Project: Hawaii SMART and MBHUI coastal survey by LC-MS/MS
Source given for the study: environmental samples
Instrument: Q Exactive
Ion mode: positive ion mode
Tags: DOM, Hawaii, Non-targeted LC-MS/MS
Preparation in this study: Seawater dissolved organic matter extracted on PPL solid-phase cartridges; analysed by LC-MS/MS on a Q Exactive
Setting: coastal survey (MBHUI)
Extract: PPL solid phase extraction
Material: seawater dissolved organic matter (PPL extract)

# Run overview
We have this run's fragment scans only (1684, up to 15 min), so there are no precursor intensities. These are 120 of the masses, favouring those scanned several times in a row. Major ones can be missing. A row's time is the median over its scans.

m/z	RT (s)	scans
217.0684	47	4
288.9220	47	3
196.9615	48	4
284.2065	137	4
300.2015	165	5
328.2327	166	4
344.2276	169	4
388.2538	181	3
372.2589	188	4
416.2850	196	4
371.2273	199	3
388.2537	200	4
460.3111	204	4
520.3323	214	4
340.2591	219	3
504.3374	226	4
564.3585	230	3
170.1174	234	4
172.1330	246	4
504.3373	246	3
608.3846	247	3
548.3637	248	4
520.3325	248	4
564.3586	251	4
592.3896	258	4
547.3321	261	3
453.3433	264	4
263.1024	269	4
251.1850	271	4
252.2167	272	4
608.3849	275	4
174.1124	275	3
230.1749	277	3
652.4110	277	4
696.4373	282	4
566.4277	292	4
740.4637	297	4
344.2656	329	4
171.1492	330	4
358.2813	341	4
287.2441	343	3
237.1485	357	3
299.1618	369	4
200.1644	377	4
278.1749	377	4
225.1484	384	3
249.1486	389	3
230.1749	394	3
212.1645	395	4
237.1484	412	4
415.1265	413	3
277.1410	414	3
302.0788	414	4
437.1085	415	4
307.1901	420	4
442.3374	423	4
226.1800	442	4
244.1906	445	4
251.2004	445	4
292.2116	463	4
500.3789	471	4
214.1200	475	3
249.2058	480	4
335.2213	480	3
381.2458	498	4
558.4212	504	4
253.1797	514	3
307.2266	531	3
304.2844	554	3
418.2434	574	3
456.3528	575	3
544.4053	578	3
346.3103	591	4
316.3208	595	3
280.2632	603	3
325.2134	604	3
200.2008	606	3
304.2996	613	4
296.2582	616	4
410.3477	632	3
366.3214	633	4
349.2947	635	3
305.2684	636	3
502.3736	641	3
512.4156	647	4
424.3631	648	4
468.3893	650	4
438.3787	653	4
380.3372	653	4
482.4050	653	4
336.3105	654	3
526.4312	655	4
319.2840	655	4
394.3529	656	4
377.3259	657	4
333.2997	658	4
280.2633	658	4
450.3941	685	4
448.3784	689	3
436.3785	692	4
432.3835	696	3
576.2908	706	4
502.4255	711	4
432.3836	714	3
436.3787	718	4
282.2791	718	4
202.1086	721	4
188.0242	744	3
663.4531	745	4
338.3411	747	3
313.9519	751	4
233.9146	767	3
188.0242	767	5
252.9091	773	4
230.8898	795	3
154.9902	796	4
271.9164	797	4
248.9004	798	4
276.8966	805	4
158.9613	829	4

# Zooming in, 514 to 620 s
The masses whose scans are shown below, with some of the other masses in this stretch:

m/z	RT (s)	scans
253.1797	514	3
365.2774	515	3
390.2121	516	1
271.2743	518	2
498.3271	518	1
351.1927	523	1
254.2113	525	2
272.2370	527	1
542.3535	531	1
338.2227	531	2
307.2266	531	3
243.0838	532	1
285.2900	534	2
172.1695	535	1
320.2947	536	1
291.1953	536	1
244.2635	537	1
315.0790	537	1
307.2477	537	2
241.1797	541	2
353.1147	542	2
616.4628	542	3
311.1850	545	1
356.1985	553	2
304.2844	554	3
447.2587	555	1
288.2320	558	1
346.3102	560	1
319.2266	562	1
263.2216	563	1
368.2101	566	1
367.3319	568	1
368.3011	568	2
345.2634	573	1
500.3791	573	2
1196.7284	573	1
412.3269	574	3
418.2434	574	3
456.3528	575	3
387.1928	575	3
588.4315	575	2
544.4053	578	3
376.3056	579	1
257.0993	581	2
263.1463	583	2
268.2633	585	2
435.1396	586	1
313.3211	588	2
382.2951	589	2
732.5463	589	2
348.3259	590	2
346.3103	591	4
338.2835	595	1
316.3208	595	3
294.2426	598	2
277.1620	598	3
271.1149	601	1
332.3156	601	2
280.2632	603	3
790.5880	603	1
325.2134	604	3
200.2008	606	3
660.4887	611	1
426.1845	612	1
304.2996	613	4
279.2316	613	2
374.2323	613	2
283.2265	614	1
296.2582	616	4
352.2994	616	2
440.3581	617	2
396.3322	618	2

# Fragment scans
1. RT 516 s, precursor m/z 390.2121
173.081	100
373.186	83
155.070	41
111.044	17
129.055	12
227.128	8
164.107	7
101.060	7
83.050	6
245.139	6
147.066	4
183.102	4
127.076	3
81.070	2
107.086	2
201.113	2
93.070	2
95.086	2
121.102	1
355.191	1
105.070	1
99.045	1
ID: Likely formula C18H28O8 ([M+NH4]+, ion C18H32NO8+). Estimated probability 1.00. Class: Carboxylic acids and derivatives.
Ranked candidates for C18H28O8 [M+NH4]+:
  O=C1CCCCC(=O)OCCOC(=O)CCCCC(=O)OCCCCO1 (in silico) 0.11
  none of these 0.89
Peaks:
  m/z 83.050 C5H7O+
  m/z 101.060 C5H9O2+
  m/z 111.044 C6H7O2+
  m/z 129.055 C6H9O3+
  m/z 147.066 C6H11O4+
  m/z 155.070 C8H11O3+
  m/z 164.107 C10H14NO+
  m/z 173.081 C8H13O4+
  m/z 227.128 C12H19O4+ (loss of C6H13NO4)
  m/z 245.139 C12H21O5+ (loss of C6H11NO3)
  m/z 373.186 C18H29O8+ (loss of NH3)

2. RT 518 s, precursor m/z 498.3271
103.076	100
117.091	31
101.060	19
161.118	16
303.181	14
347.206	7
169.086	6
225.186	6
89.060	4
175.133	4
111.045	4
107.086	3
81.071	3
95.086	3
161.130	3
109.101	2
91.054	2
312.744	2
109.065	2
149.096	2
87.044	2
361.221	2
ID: Likely formula C23H44O10 ([M+NH4]+, ion C23H48NO10+). Estimated probability 0.94.
Peaks:
  m/z 89.060 C4H9O2+
  m/z 101.060 C5H9O2+
  m/z 103.076 C5H11O2+
  m/z 117.091 C6H13O2+
  m/z 161.118 C8H17O3+
  m/z 169.086 C9H13O3+
  m/z 175.133 C9H19O3+
  m/z 225.186 C14H25O2+

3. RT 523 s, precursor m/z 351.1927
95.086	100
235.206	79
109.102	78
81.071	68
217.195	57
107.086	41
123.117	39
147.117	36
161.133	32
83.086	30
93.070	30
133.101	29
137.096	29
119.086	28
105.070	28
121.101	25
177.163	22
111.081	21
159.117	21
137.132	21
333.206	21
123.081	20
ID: Best ion formula, uncertain: C18H32KO4+. Another ion of the same compound would help confirm this. Estimated probability 0.53.
Peaks:
  m/z 81.071 C6H9+
  m/z 83.086 C6H11+
  m/z 93.070 C7H9+
  m/z 95.086 C7H11+
  m/z 105.070 C8H9+
  m/z 107.086 C8H11+
  m/z 109.102 C8H13+
  m/z 111.081 C7H11O+
  m/z 119.086 C9H11+
  m/z 121.101 C9H13+
  m/z 123.081 C8H11O+
  m/z 123.117 C9H15+
  m/z 133.101 C10H13+
  m/z 137.096 C9H13O+
  m/z 137.132 C10H17+
  m/z 147.117 C11H15+
  m/z 159.117 C12H15+
  m/z 161.133 C12H17+
  m/z 177.163 C13H21+ (loss of C5H11KO4)
  m/z 217.195 C16H25+
  m/z 235.206 C16H27O+ (loss of C2H5KO3)

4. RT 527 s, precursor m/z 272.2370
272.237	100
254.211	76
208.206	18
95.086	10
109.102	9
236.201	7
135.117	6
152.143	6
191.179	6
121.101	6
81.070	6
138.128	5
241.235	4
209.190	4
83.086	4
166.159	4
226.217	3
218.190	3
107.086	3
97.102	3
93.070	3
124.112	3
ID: Small ions: 152.143 C10H18N+, 138.128 C9H16N+, 135.117 C10H15+, 121.101 C9H13+, 109.102 C8H13+, 95.086 C7H11+, 81.070 C6H9+.

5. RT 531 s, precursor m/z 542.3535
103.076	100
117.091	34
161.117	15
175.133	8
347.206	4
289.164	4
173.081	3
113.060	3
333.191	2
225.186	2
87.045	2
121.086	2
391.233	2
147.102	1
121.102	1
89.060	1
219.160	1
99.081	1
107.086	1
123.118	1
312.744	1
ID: Likely formula C25H48O11 ([M+NH4]+, ion C25H52NO11+). Estimated probability 0.96.
Peaks:
  m/z 103.076 C5H11O2+
  m/z 117.091 C6H13O2+
  m/z 161.117 C8H17O3+
  m/z 175.133 C9H19O3+

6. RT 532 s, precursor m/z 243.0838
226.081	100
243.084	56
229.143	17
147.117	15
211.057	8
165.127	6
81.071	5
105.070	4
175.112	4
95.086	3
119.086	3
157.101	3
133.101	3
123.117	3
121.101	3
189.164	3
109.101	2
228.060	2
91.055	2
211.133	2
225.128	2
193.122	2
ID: Formula only (level 4): ion C15H15OS+; adduct uncertain.
Peaks:
  m/z 81.071 C6H9+ (loss of C9H6OS)
  m/z 211.057 C14H11S+ (loss of CH4O)
  m/z 226.081 C15H14S+•
  m/z 243.084 C15H15OS+ precursor

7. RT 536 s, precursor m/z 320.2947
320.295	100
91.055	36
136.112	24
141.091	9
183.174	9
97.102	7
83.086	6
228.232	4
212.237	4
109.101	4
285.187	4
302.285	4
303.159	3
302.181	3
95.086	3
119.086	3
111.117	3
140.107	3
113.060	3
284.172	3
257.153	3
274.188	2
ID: Likely formula C21H38NO ([M]+, ion C21H38NO+). Estimated probability 0.73. Class: Benzene and substituted derivatives.
Peaks:
  m/z 83.086 C6H11+
  m/z 91.055 C7H7+
  m/z 95.086 C7H11+
  m/z 97.102 C7H13+
  m/z 109.101 C8H13+
  m/z 111.117 C8H15+
  m/z 119.086 C9H11+
  m/z 136.112 C9H14N+ (loss of C12H24O)
  m/z 140.107 C8H14NO+ (loss of C13H24)
  m/z 183.174 C12H23O+ (loss of C9H15N)
  m/z 212.237 C14H30N+ (loss of C7H8O)
  m/z 228.232 C14H30NO+ (loss of C7H8)
  m/z 302.285 C21H36N+ (loss of H2O)
  m/z 320.295 C21H38NO+ precursor

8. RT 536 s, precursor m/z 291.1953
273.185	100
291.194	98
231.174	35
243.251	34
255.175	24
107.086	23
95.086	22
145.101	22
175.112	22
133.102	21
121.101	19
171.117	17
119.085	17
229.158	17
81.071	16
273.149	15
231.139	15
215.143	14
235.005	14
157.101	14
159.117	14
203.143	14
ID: Precursor loses H2O to 273.185, 2 H2O to 255.175, C2H4O2 to 231.174. Small ions: 171.117 C13H15+, 159.117 C12H15+, 145.101 C11H13+, 133.102 C10H13+, 121.101 C9H13+, 119.085 C9H11+, 107.086 C8H11+, 95.086 C7H11+, 81.071 C6H9+.

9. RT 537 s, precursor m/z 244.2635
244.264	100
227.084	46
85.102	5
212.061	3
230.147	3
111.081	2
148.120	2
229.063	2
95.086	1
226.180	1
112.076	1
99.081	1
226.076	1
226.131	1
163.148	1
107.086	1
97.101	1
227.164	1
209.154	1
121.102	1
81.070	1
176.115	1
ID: Small ions: 85.102 C6H13+.

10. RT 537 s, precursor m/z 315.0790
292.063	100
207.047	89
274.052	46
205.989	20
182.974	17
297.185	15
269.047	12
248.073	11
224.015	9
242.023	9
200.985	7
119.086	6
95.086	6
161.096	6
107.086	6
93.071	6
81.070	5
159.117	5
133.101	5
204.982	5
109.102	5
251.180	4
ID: Small ions: 119.086 C9H11+, 107.086 C8H11+, 95.086 C7H11+, 93.071 C7H9+, 81.070 C6H9+.

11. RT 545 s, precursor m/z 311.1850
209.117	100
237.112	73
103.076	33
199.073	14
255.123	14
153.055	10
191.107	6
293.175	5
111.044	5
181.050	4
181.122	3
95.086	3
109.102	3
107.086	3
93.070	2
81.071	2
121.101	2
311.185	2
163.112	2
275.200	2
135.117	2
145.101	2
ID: Best ion formula, uncertain: C17H27O5+. Estimated probability 0.83.
Peaks:
  m/z 103.076 C5H11O2+
  m/z 111.044 C6H7O2+
  m/z 153.055 C8H9O3+ (loss of C9H18O2)
  m/z 191.107 C12H15O2+ (loss of C5H12O3)
  m/z 209.117 C12H17O3+ (loss of C5H10O2)
  m/z 237.112 C13H17O4+ (loss of C4H10O)
  m/z 255.123 C13H19O5+ (loss of C4H8)
  m/z 311.185 C17H27O5+ precursor

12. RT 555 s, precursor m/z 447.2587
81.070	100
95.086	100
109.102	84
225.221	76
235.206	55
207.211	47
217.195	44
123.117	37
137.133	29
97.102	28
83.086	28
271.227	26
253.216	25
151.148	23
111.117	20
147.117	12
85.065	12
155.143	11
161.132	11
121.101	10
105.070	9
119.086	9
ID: Best ion formula, uncertain: C22H39O9+. Estimated probability 0.86.
Peaks:
  m/z 81.070 C6H9+
  m/z 83.086 C6H11+
  m/z 85.065 C5H9O+
  m/z 95.086 C7H11+
  m/z 97.102 C7H13+
  m/z 105.070 C8H9+
  m/z 109.102 C8H13+
  m/z 111.117 C8H15+
  m/z 119.086 C9H11+
  m/z 121.101 C9H13+
  m/z 123.117 C9H15+
  m/z 137.133 C10H17+
  m/z 147.117 C11H15+
  m/z 151.148 C11H19+
  m/z 155.143 C10H19O+
  m/z 161.132 C12H17+
  m/z 207.211 C15H27+
  m/z 217.195 C16H25+
  m/z 225.221 C15H29O+
  m/z 235.206 C16H27O+
  m/z 253.216 C16H29O2+ (loss of C6H10O7)
  m/z 271.227 C16H31O3+ (loss of C6H8O6)

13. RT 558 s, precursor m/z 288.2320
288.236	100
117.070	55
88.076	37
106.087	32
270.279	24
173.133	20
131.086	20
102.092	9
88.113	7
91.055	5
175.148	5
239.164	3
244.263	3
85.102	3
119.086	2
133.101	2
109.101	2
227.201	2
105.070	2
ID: Composition C19H30NO+; not identified further. Estimated probability 0.99.
Peaks:
  m/z 85.102 C6H13+
  m/z 88.076 C4H10NO+
  m/z 88.113 C5H14N+
  m/z 91.055 C7H7+ (loss of C12H23NO)
  m/z 102.092 C5H12NO+ (loss of C14H18)
  m/z 117.070 C9H9+ (loss of C10H21NO)
  m/z 119.086 C9H11+ (loss of C10H19NO)
  m/z 131.086 C10H11+ (loss of C9H19NO)
  m/z 133.101 C10H13+ (loss of C9H17NO)
  m/z 173.133 C13H17+ (loss of C6H13NO)
  m/z 175.148 C13H19+ (loss of C6H11NO)
  m/z 288.236 C19H30NO+ precursor

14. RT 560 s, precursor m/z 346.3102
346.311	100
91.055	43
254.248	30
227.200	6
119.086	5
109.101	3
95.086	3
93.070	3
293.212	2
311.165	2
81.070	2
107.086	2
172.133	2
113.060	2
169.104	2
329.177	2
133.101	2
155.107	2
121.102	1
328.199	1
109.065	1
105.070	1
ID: Likely formula C23H40NO ([M]+, ion C23H40NO+). Estimated probability 0.81.
Ranked candidates for C23H40NO [M]+:
  CC(=O)CCCCCCCCCCCC[N+](C)(C)Cc1ccccc1 0.06
  CCCCCCCCCCCC(=O)CC[N+](C)(C)Cc1ccccc1 (in silico) 0.04
  CCCCCCCCC(=O)CCCCC[N+](C)(C)Cc1ccccc1 (in silico) 0.03
  none of these 0.87
Peaks:
  m/z 81.070 C6H9+
  m/z 91.055 C7H7+
  m/z 93.070 C7H9+
  m/z 95.086 C7H11+
  m/z 107.086 C8H11+
  m/z 109.101 C8H13+
  m/z 119.086 C9H11+
  m/z 254.248 C16H32NO+ (loss of C7H8)
  m/z 346.311 C23H40NO+ precursor

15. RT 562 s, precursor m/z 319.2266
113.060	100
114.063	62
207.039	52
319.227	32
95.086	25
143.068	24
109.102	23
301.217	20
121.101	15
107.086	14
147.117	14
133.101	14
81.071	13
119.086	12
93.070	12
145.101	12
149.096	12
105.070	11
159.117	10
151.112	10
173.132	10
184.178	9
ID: Composition C20H31O3+; not identified further. Estimated probability 1.00.
Peaks:
  m/z 81.071 C6H9+
  m/z 93.070 C7H9+
  m/z 95.086 C7H11+
  m/z 105.070 C8H9+
  m/z 107.086 C8H11+
  m/z 109.102 C8H13+
  m/z 113.060 C6H9O2+
  m/z 119.086 C9H11+
  m/z 121.101 C9H13+ (loss of C11H18O3)
  m/z 133.101 C10H13+ (loss of C10H18O3)
  m/z 145.101 C11H13+ (loss of C9H18O3)
  m/z 147.117 C11H15+ (loss of C9H16O3)
  m/z 149.096 C10H13O+ (loss of C10H18O2)
  m/z 151.112 C10H15O+ (loss of C10H16O2)
  m/z 159.117 C12H15+ (loss of C8H16O3)
  m/z 173.132 C13H17+ (loss of C7H14O3)
  m/z 301.217 C20H29O2+ (loss of H2O)
  m/z 319.227 C20H31O3+ precursor

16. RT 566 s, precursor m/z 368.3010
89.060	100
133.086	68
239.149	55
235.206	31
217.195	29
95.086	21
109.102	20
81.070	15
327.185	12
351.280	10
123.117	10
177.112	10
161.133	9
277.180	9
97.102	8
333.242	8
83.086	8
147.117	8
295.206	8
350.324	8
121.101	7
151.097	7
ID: Likely formula C18H38O6 ([M+NH4]+, ion C18H42NO6+). Estimated probability 0.94. Class: Organooxygen compounds.
Ranked candidates for C18H38O6 [M+NH4]+:
  3,6,9,12,15-Pentaoxatricosan-1-ol, CCCCCCCCOCCOCCOCCOCCOCCO 0.43
  none of these 0.57
Peaks:
  m/z 81.070 C6H9+
  m/z 83.086 C6H11+
  m/z 89.060 C4H9O2+
  m/z 95.086 C7H11+
  m/z 97.102 C7H13+
  m/z 109.102 C8H13+
  m/z 121.101 C9H13+
  m/z 123.117 C9H15+
  m/z 133.086 C6H13O3+
  m/z 147.117 C11H15+
  m/z 151.097 C6H15O4+
  m/z 161.133 C12H17+
  m/z 177.112 C8H17O4+
  m/z 235.206 C16H27O+
  m/z 239.149 C10H23O6+ (loss of C8H19N)

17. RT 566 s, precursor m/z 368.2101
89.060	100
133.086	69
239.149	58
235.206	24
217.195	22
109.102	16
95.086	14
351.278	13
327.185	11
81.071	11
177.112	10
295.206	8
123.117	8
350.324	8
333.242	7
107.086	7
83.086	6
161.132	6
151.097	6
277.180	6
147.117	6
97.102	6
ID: Small ions: 161.132 C12H17+, 147.117 C11H15+, 133.086 C6H13O3+, 123.117 C9H15+, 109.102 C8H13+, 107.086 C8H11+, 97.102 C7H13+, 95.086 C7H11+, 89.060 C4H9O2+, 83.086 C6H11+, 81.071 C6H9+. Tentative formulas, best first: C16H34NO6S+, score 0.29.

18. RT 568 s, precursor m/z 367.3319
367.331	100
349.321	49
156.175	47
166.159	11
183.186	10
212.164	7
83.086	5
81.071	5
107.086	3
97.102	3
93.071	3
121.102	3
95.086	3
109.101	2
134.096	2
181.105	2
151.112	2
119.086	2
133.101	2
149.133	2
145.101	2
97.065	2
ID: Composition C22H43N2O2+; not identified further. Estimated probability 0.99.
Peaks:
  m/z 81.071 C6H9+
  m/z 83.086 C6H11+
  m/z 93.071 C7H9+
  m/z 95.086 C7H11+
  m/z 97.102 C7H13+
  m/z 107.086 C8H11+
  m/z 109.101 C8H13+
  m/z 121.102 C9H13+
  m/z 134.096 C9H12N+
  m/z 156.175 C10H22N+
  m/z 166.159 C11H20N+
  m/z 183.186 C11H23N2+ (loss of C11H20O2)
  m/z 212.164 C12H22NO2+ (loss of C10H21N)
  m/z 349.321 C22H41N2O+ (loss of H2O)
  m/z 367.331 C22H43N2O2+ precursor

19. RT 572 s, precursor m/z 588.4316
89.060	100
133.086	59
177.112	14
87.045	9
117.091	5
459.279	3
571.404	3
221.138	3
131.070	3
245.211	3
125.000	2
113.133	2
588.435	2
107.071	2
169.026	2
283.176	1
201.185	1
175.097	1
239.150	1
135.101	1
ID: Likely formula C28H58O11 ([M+NH4]+, ion C28H62NO11+). Estimated probability 0.96. Class: Organooxygen compounds.
Ranked candidates for C28H58O11 [M+NH4]+:
  CCCCCCCCOCCOCCOCCOCCOCCOCCOCCOCCOCCOCCO 0.35
  CCCCC(CC)COCCOCCOCCOCCOCCOCCOCCOCCOCCOCCO 0.07
  none of these 0.58
Peaks:
  m/z 87.045 C4H7O2+
  m/z 89.060 C4H9O2+
  m/z 117.091 C6H13O2+
  m/z 133.086 C6H13O3+
  m/z 177.112 C8H17O4+
  m/z 588.435 C28H62NO11+ precursor

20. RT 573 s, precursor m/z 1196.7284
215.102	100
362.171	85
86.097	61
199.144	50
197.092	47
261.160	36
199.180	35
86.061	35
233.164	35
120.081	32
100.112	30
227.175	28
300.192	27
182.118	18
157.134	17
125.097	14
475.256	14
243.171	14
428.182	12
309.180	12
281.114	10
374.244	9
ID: [M+H]+ of C60H97N11O14; a weak lead is Laxaphycin A, CC=C1NC(=O)C(CCO)NC(=O)CC(CCCCC)NC(=O)CNC(=O)C(CC(C)C)NC(=O)C(C(C)CC)NC(=O)C(C(C)CC)NC(=O)C(CC(C)C)NC(=O)C(Cc2ccccc2)NC(=O)C(CCO)NC(=O)C2CC(O)CN2C1=O or something close to it. Estimated probability 0.52.
Ranked candidates for C60H97N11O14 [M+H]+:
  Laxaphycin A, CC=C1NC(=O)C(CCO)NC(=O)CC(CCCCC)NC(=O)CNC(=O)C(CC(C)C)NC(=O)C(C(C)CC)NC(=O)C(C(C)CC)NC(=O)C(CC(C)C)NC(=O)C(Cc2ccccc2)NC(=O)C(CCO)NC(=O)C2CC(O)CN2C1=O 0.26
  none of these 0.74
Peaks:
  m/z 86.061 C4H8NO+
  m/z 86.097 C5H12N+
  m/z 100.112 C6H14N+
  m/z 120.081 C8H10N+
  m/z 125.097 C8H13O+
  m/z 157.134 C8H17N2O+
  m/z 182.118 C10H16NO2+
  m/z 197.092 C9H13N2O3+
  m/z 199.144 C10H19N2O2+
  m/z 215.102 C9H15N2O4+
  m/z 233.164 C12H19N5+•
  m/z 243.171 C12H23N2O3+
  m/z 261.160 C15H21N2O2+
  m/z 281.114 C13H17N2O5+
  m/z 300.192 C14H26N3O4+
  m/z 309.180 C12H21N8O2+
  m/z 362.171 C16H22N6O4+•
  m/z 428.182 C22H26N3O6+

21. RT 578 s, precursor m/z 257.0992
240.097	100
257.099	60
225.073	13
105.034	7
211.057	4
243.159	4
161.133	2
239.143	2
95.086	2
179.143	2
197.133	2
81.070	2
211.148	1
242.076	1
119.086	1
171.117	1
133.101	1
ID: Likely formula C16H16OS ([M+H]+, ion C16H17OS+). Estimated probability 0.89.
Ranked candidates for C16H16OS [M+H]+:
  3-ethyl-8-methyl-6H-benzo[c]thiochromene 5-oxide, CCc1ccc2c(c1)S(=O)Cc1cc(C)ccc1-2 0.04
  2,9,9-trimethylthioxanthene 10-oxide, Cc1ccc2c(c1)C(C)(C)c1ccccc1S2=O 0.03
  CCc1ccc2c(c1)S(=O)c1cc(CC)ccc1-2 (in silico) 0.03
  none of these 0.90
Peaks:
  m/z 105.034 C7H5O+ (loss of C9H12S)
  m/z 225.073 C15H13S+ (loss of CH4O)
  m/z 240.097 C16H16S+•
  m/z 257.099 C16H17OS+ precursor

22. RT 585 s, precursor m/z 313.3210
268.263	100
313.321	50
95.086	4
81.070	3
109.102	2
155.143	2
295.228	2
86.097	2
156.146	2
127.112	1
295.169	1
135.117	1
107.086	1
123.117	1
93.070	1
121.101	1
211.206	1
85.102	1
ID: Likely N-[3-(dimethylamino)propyl]tetradecanamide, CCCCCCCCCCCCCC(=O)NCCCN(C)C or a close isomer (C19H40N2O, [M+H]+). Estimated probability 0.78. Class: Fatty Acyls.
Peaks:
  m/z 268.263 C17H34NO+ (loss of C2H7N)
  m/z 313.321 C19H41N2O+ precursor

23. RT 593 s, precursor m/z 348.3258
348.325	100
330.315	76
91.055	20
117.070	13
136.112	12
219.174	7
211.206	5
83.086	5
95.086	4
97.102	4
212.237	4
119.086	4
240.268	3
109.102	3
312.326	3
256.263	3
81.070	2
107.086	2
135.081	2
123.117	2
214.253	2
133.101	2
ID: Composition C23H42NO+; not identified further.

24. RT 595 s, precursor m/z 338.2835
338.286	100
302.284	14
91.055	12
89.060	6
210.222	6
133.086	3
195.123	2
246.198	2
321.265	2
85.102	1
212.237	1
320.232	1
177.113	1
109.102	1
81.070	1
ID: Small ions: 133.086 C6H13O3+, 91.055 C7H7+, 89.060 C4H9O2+, 85.102 C6H13+.

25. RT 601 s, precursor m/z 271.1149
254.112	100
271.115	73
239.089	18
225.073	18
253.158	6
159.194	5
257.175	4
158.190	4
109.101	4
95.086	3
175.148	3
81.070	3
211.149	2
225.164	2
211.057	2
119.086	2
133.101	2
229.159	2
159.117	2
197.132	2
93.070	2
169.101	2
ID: Precursor loses CH4O to 239.089, C2H6O to 225.073.

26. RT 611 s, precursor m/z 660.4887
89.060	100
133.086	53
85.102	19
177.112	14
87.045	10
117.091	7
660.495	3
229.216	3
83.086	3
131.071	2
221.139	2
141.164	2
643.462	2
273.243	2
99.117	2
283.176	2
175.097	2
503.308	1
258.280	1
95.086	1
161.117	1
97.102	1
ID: [M+NH4]+ of C32H66O12; a weak lead is CCCCCCCCCCOCCOCCOCCOCCOCCOCCOCCOCCOCCOCCOCCO or something close to it. Estimated probability 0.60. Class: Organooxygen compounds.
Peaks:
  m/z 85.102 C6H13+
  m/z 87.045 C4H7O2+
  m/z 89.060 C4H9O2+
  m/z 117.091 C6H13O2+
  m/z 133.086 C6H13O3+
  m/z 177.112 C8H17O4+
  m/z 660.495 C32H70NO12+ precursor

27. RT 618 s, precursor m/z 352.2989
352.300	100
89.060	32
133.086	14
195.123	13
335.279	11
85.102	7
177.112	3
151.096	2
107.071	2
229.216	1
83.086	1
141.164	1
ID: Small ions: 133.086 C6H13O3+, 107.071 C4H11O3+, 89.060 C4H9O2+, 85.102 C6H13+.

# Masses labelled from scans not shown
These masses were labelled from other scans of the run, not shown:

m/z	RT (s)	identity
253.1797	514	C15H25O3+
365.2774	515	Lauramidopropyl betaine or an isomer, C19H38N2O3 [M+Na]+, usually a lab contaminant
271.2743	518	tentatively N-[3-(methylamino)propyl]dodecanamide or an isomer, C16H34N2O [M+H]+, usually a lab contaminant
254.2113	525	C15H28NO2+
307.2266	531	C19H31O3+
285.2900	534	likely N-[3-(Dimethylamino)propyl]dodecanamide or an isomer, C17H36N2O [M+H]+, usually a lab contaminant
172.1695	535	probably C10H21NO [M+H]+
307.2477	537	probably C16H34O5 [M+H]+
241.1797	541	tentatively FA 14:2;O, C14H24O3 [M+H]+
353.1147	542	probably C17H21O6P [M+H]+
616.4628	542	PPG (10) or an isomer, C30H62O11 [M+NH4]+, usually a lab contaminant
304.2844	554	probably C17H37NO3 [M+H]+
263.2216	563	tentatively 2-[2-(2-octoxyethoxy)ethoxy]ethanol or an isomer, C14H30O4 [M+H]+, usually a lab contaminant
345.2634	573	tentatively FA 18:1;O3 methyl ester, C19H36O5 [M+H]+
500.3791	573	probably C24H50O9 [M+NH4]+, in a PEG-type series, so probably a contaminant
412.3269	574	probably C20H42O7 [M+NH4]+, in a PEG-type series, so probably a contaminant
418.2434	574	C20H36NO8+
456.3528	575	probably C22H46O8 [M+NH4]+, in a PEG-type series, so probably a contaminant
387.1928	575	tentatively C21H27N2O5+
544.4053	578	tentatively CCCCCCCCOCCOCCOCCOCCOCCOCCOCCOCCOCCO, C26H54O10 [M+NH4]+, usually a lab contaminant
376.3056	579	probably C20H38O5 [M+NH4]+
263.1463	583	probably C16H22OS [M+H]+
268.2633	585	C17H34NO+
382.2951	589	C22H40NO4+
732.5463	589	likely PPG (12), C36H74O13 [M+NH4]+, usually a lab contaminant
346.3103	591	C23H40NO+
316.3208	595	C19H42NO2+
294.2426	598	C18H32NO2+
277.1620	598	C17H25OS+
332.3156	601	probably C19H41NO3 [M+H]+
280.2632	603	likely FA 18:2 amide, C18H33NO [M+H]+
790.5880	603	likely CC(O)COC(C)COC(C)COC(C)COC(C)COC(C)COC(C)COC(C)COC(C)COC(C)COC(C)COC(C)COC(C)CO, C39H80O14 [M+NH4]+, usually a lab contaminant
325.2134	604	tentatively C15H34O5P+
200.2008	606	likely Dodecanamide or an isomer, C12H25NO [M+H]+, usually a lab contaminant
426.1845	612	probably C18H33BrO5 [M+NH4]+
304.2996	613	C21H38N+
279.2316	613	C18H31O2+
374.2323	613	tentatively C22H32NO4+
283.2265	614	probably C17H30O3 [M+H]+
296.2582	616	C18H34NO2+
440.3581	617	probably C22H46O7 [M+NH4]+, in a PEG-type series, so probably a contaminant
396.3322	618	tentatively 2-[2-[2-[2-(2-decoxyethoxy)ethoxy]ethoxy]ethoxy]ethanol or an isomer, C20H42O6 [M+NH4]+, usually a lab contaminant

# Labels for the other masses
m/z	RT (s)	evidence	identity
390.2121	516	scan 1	probably C18H28O8 [M+NH4]+
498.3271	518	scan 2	probably C23H44O10 [M+NH4]+
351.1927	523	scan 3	tentatively C18H32KO4+
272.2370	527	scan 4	unknown
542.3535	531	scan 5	probably C25H48O11 [M+NH4]+
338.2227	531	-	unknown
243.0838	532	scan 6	C15H15OS+
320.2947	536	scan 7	probably C21H38NO [M]+
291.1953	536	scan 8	unknown
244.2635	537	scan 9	unknown
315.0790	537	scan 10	unknown
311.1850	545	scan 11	tentatively C17H27O5+
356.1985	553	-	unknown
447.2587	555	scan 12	tentatively C22H39O9+
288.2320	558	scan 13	C19H30NO+
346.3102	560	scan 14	probably C23H40NO [M]+
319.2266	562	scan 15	C20H31O3+
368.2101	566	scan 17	unknown
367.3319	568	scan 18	C22H43N2O2+
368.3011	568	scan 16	probably C18H38O6 [M+NH4]+, in a PEG-type series, so probably a contaminant
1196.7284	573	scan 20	tentatively Laxaphycin A or an isomer, C60H97N11O14 [M+H]+
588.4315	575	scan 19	probably C28H58O11 [M+NH4]+, in a PEG-type series, so probably a contaminant
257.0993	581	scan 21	probably C16H16OS [M+H]+
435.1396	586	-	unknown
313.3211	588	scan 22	likely N-[3-(dimethylamino)propyl]tetradecanamide or an isomer, C19H40N2O [M+H]+, usually a lab contaminant
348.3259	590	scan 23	probably C23H42NO+
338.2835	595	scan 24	unknown
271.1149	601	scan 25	unknown
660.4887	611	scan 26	tentatively CCCCCCCCCCOCCOCCOCCOCCOCCOCCOCCOCCOCCOCCOCCO or an isomer, C32H66O12 [M+NH4]+, usually a lab contaminant
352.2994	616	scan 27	unknown